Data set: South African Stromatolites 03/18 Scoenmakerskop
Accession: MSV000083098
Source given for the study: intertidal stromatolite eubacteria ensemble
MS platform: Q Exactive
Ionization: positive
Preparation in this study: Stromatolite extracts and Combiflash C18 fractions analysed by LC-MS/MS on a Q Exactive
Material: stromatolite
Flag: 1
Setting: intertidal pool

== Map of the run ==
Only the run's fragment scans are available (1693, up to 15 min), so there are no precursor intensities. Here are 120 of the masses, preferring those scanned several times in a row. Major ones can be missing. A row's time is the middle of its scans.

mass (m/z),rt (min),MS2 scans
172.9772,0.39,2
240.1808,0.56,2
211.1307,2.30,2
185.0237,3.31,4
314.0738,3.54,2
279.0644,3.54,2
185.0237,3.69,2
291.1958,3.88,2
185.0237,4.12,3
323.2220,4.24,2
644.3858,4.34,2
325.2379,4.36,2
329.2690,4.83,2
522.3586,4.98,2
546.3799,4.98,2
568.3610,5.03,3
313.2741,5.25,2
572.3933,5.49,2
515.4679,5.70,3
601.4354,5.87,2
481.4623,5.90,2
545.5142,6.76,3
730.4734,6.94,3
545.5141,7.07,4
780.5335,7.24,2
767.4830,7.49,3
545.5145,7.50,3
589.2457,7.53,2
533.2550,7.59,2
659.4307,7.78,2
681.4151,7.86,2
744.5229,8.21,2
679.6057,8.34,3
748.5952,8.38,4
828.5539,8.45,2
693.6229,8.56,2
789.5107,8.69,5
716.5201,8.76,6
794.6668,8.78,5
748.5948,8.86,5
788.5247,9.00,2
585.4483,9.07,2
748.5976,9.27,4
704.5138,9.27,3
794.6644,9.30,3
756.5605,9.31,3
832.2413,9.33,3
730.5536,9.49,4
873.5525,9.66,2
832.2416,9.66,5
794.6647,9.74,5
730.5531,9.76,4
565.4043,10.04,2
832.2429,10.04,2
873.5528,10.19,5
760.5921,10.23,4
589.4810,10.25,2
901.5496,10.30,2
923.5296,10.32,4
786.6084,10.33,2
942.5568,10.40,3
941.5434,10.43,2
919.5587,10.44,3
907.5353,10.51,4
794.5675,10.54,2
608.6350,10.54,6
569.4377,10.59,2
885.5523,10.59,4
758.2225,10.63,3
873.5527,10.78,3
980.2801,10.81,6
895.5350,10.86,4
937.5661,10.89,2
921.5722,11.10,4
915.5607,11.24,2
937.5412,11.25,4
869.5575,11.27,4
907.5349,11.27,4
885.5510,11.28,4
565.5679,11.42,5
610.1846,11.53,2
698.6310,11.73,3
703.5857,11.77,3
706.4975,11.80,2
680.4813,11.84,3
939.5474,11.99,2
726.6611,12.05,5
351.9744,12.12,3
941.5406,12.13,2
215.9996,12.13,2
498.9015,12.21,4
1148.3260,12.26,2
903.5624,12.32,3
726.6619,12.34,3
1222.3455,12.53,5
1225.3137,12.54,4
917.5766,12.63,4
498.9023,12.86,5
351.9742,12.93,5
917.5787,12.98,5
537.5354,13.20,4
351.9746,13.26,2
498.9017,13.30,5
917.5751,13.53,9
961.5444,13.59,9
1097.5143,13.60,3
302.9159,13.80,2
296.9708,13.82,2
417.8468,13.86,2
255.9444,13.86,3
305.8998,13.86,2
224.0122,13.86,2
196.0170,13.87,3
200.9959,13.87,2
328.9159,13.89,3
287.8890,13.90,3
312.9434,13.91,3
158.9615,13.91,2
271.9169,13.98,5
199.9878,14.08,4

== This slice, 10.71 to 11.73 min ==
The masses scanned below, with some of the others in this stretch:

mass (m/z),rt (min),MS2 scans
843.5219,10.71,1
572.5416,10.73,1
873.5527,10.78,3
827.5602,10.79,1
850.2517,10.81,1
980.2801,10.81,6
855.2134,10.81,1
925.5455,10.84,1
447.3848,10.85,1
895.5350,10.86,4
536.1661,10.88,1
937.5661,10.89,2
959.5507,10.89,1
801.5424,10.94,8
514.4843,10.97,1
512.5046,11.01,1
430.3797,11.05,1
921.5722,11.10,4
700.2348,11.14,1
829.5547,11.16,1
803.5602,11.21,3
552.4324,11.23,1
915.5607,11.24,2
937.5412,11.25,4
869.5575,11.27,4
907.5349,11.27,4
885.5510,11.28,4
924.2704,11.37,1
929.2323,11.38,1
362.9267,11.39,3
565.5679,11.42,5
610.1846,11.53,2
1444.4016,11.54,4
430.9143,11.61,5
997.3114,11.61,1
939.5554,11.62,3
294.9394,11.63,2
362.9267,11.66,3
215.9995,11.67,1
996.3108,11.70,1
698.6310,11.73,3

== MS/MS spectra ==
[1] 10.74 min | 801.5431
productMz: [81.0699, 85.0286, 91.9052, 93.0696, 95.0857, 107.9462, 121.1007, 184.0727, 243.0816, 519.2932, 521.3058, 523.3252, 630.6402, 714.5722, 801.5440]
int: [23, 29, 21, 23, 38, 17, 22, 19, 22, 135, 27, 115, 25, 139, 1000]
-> A weak lead: PA 42:5, C45H79O8P, [M+Na]+. This ion alone may not settle the call. Estimated probability 0.65.
Peaks: 801.5440 = C45H79NaO8P+ (precursor); 521.3058 = C29H46O6P+; 243.0816 = C18H11O+; 121.1007 = C9H13+; 95.0857 = C7H11+; 93.0696 = C7H9+; 85.0286 = C4H5O2+; 81.0699 = C6H9+

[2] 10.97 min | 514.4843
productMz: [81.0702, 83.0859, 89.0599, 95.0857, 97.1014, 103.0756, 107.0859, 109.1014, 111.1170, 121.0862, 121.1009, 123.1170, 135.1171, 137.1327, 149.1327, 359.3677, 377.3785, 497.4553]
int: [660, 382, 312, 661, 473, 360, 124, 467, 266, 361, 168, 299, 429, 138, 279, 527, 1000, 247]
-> Best ion formula, uncertain: C31H64NO4+. Estimated probability 0.81.
Peaks: 497.4553 = C31H61O4+ loss of NH3; 149.1327 = C11H17+; 137.1327 = C10H17+; 135.1171 = C10H15+; 123.1170 = C9H15+; 121.1009 = C9H13+; 121.0862 = C5H13O3+; 111.1170 = C8H15+; 109.1014 = C8H13+; 107.0859 = C8H11+; 103.0756 = C5H11O2+; 97.1014 = C7H13+; 95.0857 = C7H11+; 83.0859 = C6H11+; 81.0702 = C6H9+

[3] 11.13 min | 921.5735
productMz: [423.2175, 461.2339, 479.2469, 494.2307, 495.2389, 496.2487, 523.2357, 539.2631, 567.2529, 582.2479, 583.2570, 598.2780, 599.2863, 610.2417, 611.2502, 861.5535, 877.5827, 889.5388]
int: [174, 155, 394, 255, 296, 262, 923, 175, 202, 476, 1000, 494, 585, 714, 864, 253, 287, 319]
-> Best ion formula, uncertain: C55H77N4O8+. This ion alone may not settle the call. Estimated probability 0.55.
Peaks: 877.5827 = C54H77N4O6+ loss of CO2; 861.5535 = C53H73N4O6+ loss of C2H4O2; 611.2502 = C34H35N4O7+; 610.2417 = C36H36NO8+; 599.2863 = C34H39N4O6+; 598.2780 = C36H40NO7+; 583.2570 = C33H35N4O6+; 582.2479 = C35H36NO7+; 496.2487 = C32H34NO4+

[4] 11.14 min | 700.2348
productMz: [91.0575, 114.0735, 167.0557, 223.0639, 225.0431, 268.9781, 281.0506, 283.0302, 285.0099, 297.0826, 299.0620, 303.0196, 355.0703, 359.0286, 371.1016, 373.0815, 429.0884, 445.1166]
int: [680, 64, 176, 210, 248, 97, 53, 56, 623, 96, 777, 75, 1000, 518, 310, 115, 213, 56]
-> Reads as siloxane background ion. Estimated probability 0.95.

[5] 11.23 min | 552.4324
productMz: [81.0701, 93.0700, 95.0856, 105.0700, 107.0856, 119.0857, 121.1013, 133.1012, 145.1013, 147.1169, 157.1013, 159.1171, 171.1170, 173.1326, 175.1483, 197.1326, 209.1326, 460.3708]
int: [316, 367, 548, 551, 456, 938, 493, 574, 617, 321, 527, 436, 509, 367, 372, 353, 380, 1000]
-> Low-mass fragments fit 173.1326 C13H17+, 171.1170 C13H15+, 159.1171 C12H15+, 157.1013 C12H13+, 147.1169 C11H15+, 145.1013 C11H13+, 133.1012 C10H13+, 121.1013 C9H13+, 119.0857 C9H11+, 107.0856 C8H11+, 105.0700 C8H9+, 95.0856 C7H11+, 93.0700 C7H9+, 81.0701 C6H9+. Candidate ion formulas, none certain: C38H54N3+ 0.10. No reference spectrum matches.

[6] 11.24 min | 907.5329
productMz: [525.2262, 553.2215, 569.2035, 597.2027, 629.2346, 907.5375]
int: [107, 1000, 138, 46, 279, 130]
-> Best ion formula, uncertain: C55H72N4NaO6+. Estimated probability 0.63.
Peaks: 907.5375 = C55H72N4NaO6+ (precursor); 597.2027 = C35H30N2NaO6+; 569.2035 = C34H30N2NaO5+

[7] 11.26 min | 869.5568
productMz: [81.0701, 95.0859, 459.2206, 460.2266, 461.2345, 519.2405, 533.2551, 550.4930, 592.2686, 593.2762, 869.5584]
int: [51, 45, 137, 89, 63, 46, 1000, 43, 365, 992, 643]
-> Best ion formula, uncertain: C55H73N4O5+. Estimated probability 0.51.
Peaks: 869.5584 = C55H73N4O5+ (precursor); 593.2762 = C35H37N4O5+; 592.2686 = C35H36N4O5+•; 533.2551 = C33H33N4O3+; 519.2405 = C32H31N4O3+; 460.2266 = C32H30NO2+; 95.0859 = C7H11+; 81.0701 = C6H9+
Chance of each structure for C55H72N4O5 [M+H]+: C=Cc1c(C)c2cc3nc(c4c5[nH]c(cc6nc(cc1[nH]2)C(C)=C6CC)c(C)c5C(=O)C4C(=O)OC)C(CCC(=O)OCC=C(C)CCC=C(C)CCCC(C)CCCC(C)C)C3C (in silico): 13%; other: 87%

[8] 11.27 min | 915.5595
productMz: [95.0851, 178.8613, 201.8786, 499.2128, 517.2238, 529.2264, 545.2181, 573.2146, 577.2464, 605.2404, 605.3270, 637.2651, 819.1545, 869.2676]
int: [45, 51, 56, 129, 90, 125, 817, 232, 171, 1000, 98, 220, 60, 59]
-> Best ion formula, uncertain: C54H76N4NaO7+. This ion alone may not settle the call. Estimated probability 0.64.
Peaks: 605.2404 = C33H34N4NaO6+; 577.2464 = C34H33N4O5+; 573.2146 = C34H32NNaO6+•; 545.2181 = C31H30N4NaO4+; 95.0851 = C7H11+

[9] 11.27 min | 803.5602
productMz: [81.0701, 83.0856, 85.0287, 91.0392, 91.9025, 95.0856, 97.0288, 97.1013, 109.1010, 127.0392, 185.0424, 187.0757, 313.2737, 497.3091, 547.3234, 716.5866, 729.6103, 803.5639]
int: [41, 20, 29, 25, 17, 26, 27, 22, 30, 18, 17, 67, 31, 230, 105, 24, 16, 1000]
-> Low-mass fragments fit 127.0392 C6H7O3+, 109.1010 C8H13+, 97.1013 C7H13+, 97.0288 C5H5O2+, 95.0856 C7H11+, 91.0392 C3H7O3+, 85.0287 C4H5O2+, 83.0856 C6H11+, 81.0701 C6H9+. Formula: undetermined. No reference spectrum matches.

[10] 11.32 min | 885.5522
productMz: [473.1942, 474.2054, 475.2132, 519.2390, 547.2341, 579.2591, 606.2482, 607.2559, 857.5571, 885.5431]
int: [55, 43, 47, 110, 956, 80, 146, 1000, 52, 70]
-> Ion C55H73N4O6+, likely [M+H]+ of C55H72N4O6; structure open. Estimated probability 0.84.
Peaks: 857.5571 = C54H73N4O5+ loss of CO; 607.2559 = C35H35N4O6+; 606.2482 = C35H34N4O6+•; 579.2591 = C34H35N4O5+; 547.2341 = C33H31N4O4+; 519.2390 = C32H31N4O3+
Chance of each structure for C55H72N4O6 [M+H]+: Pheophytin-b, C=Cc1c(C)c2cc3nc(c4c5[nH]c(cc6nc(cc1[nH]2)C(C=O)=C6CC)c(C)c5C(=O)C4C(=O)OC)C(CCC(=O)OCC=C(C)CCCC(C)CCCC(C)CCCC(C)C)C3C: 57%; other: 43%

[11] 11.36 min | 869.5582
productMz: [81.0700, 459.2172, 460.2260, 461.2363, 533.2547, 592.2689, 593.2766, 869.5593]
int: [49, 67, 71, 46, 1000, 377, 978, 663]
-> Best ion formula, uncertain: C55H73N4O5+. Estimated probability 0.51.
Peaks: 869.5593 = C55H73N4O5+ (precursor); 593.2766 = C35H37N4O5+; 592.2689 = C35H36N4O5+•; 533.2547 = C33H33N4O3+; 81.0700 = C6H9+
Chance of each structure for C55H72N4O5 [M+H]+: C=Cc1c(C)c2cc3nc(c4c5[nH]c(cc6nc(cc1[nH]2)C(C)=C6CC)c(C)c5C(=O)C4C(=O)OC)C(CCC(=O)OCC=C(C)CCC=C(C)CCCC(C)CCCC(C)C)C3C (in silico): 13%; other: 87%

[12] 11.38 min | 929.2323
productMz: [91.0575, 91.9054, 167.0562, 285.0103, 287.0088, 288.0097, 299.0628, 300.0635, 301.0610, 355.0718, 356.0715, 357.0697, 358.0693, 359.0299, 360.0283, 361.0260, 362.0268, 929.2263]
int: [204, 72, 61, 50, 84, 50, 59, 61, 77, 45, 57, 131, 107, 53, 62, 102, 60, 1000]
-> Formula: undetermined. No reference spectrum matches.

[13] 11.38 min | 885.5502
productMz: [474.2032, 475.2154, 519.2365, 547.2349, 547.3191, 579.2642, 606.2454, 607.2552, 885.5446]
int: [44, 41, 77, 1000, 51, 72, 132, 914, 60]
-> Ion C55H73N4O6+, likely [M+H]+ of C55H72N4O6; structure open. Estimated probability 0.83. Likely class: Tetrapyrroles and derivatives.
Peaks: 885.5446 = C55H73N4O6+ (precursor); 607.2552 = C35H35N4O6+; 606.2454 = C35H34N4O6+•; 547.2349 = C33H31N4O4+; 474.2032 = C27H28N3O5+
Chance of each structure for C55H72N4O6 [M+H]+: Pheophytin-b, C=Cc1c(C)c2cc3nc(c4c5[nH]c(cc6nc(cc1[nH]2)C(C=O)=C6CC)c(C)c5C(=O)C4C(=O)OC)C(CCC(=O)OCC=C(C)CCCC(C)CCCC(C)CCCC(C)C)C3C: 57%; other: 43%

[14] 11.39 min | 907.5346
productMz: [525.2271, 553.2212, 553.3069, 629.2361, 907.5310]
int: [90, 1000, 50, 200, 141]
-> Appears at about the same time as scan 10, and together they fit one molecule, C55H72N4O6, as [M+H]+ there and [M+Na]+ here. That would make the ion C55H72N4NaO6+.
Peaks: 907.5310 = C55H72N4NaO6+ (precursor); 629.2361 = C35H34N4NaO6+; 553.2212 = C33H30N4NaO3+

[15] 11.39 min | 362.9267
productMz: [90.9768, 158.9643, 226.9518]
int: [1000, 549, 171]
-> Reads as salt cluster ion. Estimated probability 0.94.

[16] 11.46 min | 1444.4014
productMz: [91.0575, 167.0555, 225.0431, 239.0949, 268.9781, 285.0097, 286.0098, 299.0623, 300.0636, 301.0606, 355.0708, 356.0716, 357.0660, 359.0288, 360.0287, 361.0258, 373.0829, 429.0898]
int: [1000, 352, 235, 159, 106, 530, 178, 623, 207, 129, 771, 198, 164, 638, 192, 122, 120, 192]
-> Reads as siloxane background ion. Estimated probability 0.95.

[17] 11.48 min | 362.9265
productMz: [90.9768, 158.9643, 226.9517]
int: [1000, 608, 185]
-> Reads as salt cluster ion. Estimated probability 0.80.

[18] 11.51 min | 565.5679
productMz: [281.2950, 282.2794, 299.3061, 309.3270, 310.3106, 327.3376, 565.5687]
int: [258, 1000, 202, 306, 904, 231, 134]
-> Likely N-[2-(hexadecanoylamino)ethyl]octadecanamide, CCCCCCCCCCCCCCCCCC(=O)NCCNC(=O)CCCCCCCCCCCCCCC or a close isomer (C36H72N2O2, [M+H]+). Estimated probability 0.73.
Peaks: 565.5687 = C36H73N2O2+ (precursor); 327.3376 = C20H43N2O+; 310.3106 = C20H40NO+; 309.3270 = C20H41N2+; 299.3061 = C18H39N2O+; 282.2794 = C18H36NO+; 281.2950 = C18H37N2+

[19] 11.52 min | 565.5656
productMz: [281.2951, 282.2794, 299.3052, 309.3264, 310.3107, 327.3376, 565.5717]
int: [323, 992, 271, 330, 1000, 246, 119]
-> Likely N-[2-(hexadecanoylamino)ethyl]octadecanamide, CCCCCCCCCCCCCCCCCC(=O)NCCNC(=O)CCCCCCCCCCCCCCC or a close isomer (C36H72N2O2, [M+H]+). Estimated probability 0.73.
Peaks: 565.5717 = C36H73N2O2+ (precursor); 327.3376 = C20H43N2O+; 310.3107 = C20H40NO+; 309.3264 = C20H41N2+; 299.3052 = C18H39N2O+; 282.2794 = C18H36NO+; 281.2951 = C18H37N2+

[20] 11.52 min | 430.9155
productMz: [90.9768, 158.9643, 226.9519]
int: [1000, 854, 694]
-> Reads as salt cluster ion. Estimated probability 0.84.

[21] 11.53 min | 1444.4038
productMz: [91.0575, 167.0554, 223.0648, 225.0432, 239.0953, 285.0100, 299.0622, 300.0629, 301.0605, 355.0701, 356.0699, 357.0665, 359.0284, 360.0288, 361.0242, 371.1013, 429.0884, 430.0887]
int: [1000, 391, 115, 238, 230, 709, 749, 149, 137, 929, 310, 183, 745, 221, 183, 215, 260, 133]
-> Reads as siloxane background ion. Estimated probability 0.95.

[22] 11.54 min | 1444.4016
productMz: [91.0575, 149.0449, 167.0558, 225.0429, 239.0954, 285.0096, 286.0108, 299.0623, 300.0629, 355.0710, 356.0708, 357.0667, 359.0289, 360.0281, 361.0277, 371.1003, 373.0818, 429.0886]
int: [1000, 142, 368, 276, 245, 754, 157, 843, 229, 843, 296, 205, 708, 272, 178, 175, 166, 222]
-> Reads as siloxane background ion. Estimated probability 0.95.

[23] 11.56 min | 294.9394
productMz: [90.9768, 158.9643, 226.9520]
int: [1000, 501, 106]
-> Reads as salt cluster ion. Estimated probability 0.80.

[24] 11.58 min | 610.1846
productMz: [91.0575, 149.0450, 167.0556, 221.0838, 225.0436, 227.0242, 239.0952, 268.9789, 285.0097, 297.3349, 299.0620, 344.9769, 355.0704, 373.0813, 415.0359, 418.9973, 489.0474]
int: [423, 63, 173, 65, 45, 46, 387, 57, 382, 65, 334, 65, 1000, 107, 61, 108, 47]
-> Reads as siloxane background ion. Estimated probability 0.95.

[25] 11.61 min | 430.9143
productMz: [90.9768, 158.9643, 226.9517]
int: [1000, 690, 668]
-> Reads as salt cluster ion. Estimated probability 0.84.

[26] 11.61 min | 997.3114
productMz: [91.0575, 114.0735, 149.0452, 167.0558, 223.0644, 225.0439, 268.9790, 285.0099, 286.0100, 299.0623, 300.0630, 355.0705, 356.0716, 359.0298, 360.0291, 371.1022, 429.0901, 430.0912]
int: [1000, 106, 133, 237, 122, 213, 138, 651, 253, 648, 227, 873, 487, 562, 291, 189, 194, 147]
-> Reads as siloxane background ion. Estimated probability 0.95.

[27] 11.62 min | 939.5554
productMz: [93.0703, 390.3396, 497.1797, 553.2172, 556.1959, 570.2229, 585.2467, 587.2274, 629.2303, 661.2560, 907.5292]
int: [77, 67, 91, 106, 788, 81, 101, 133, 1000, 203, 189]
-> Precursor loses CH4O to 907.5292. Low-mass fragments fit 93.0703 C7H9+. Formula: undetermined. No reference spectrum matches.

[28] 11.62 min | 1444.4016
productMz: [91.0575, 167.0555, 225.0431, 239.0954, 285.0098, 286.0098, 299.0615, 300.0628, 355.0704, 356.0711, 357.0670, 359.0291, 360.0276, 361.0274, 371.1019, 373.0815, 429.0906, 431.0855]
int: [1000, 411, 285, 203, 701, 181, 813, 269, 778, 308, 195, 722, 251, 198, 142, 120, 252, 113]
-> Reads as siloxane background ion. Estimated probability 0.95.

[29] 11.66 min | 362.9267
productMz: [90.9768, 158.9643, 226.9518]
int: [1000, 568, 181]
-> Reads as salt cluster ion. Estimated probability 0.80.

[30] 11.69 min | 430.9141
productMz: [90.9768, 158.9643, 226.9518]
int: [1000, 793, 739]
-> Reads as salt cluster ion. Estimated probability 0.84.

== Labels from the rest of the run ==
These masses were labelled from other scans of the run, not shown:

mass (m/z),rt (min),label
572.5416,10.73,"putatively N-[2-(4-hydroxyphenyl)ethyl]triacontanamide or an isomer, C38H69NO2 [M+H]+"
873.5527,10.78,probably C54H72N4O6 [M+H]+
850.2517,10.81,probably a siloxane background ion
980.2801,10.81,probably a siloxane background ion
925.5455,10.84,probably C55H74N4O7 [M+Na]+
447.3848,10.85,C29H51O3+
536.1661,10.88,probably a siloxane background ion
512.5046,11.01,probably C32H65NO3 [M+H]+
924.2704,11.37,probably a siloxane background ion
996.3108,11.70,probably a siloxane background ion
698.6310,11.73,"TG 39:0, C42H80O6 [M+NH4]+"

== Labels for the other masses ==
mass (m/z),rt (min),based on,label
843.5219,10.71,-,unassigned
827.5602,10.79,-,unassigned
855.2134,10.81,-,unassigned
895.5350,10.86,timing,probably [M+Na]+ of the molecule that gives 873.5527 (C54H72N4O6)
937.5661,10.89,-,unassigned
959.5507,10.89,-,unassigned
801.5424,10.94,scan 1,"tentatively PA 42:5, C45H79O8P [M+Na]+"
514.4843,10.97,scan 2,tentatively C31H64NO4+
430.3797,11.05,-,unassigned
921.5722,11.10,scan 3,tentatively C55H77N4O8+
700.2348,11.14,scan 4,probably a siloxane background ion
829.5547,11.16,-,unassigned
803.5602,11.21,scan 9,unassigned
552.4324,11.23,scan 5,unassigned
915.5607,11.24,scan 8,tentatively C54H76N4NaO7+
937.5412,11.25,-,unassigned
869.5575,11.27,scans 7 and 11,tentatively C55H73N4O5+
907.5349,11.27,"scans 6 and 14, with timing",probably [M+Na]+ of the molecule that gives 885.5510 (C55H72N4O6)
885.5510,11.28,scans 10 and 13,probably C55H72N4O6 [M+H]+
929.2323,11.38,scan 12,unassigned
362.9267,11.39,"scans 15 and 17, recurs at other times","probably a salt cluster ion (perhaps background, or a peak's tail)"
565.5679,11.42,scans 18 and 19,"likely N-[2-(hexadecanoylamino)ethyl]octadecanamide or an isomer, C36H72N2O2 [M+H]+, usually a lab contaminant"
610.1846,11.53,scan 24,probably a siloxane background ion
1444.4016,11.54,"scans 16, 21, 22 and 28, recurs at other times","probably a siloxane background ion (perhaps background, or a peak's tail)"
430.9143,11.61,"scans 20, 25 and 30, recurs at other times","probably a salt cluster ion (perhaps background, or a peak's tail)"
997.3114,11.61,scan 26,probably a siloxane background ion
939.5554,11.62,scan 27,unassigned
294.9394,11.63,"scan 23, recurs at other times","probably a salt cluster ion (perhaps background, or a peak's tail)"
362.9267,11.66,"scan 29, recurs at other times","probably a salt cluster ion (perhaps background, or a peak's tail)"
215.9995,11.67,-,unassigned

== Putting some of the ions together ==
- At 10.78 min, 2 masses probably come from one molecule, C54H72N4O6: 873.5527 [M+H]+ and 895.5350 [M+Na]+.
- At 11.28 min, 2 masses probably come from one molecule, C55H72N4O6: 885.5510 [M+H]+ and 907.5349 [M+Na]+.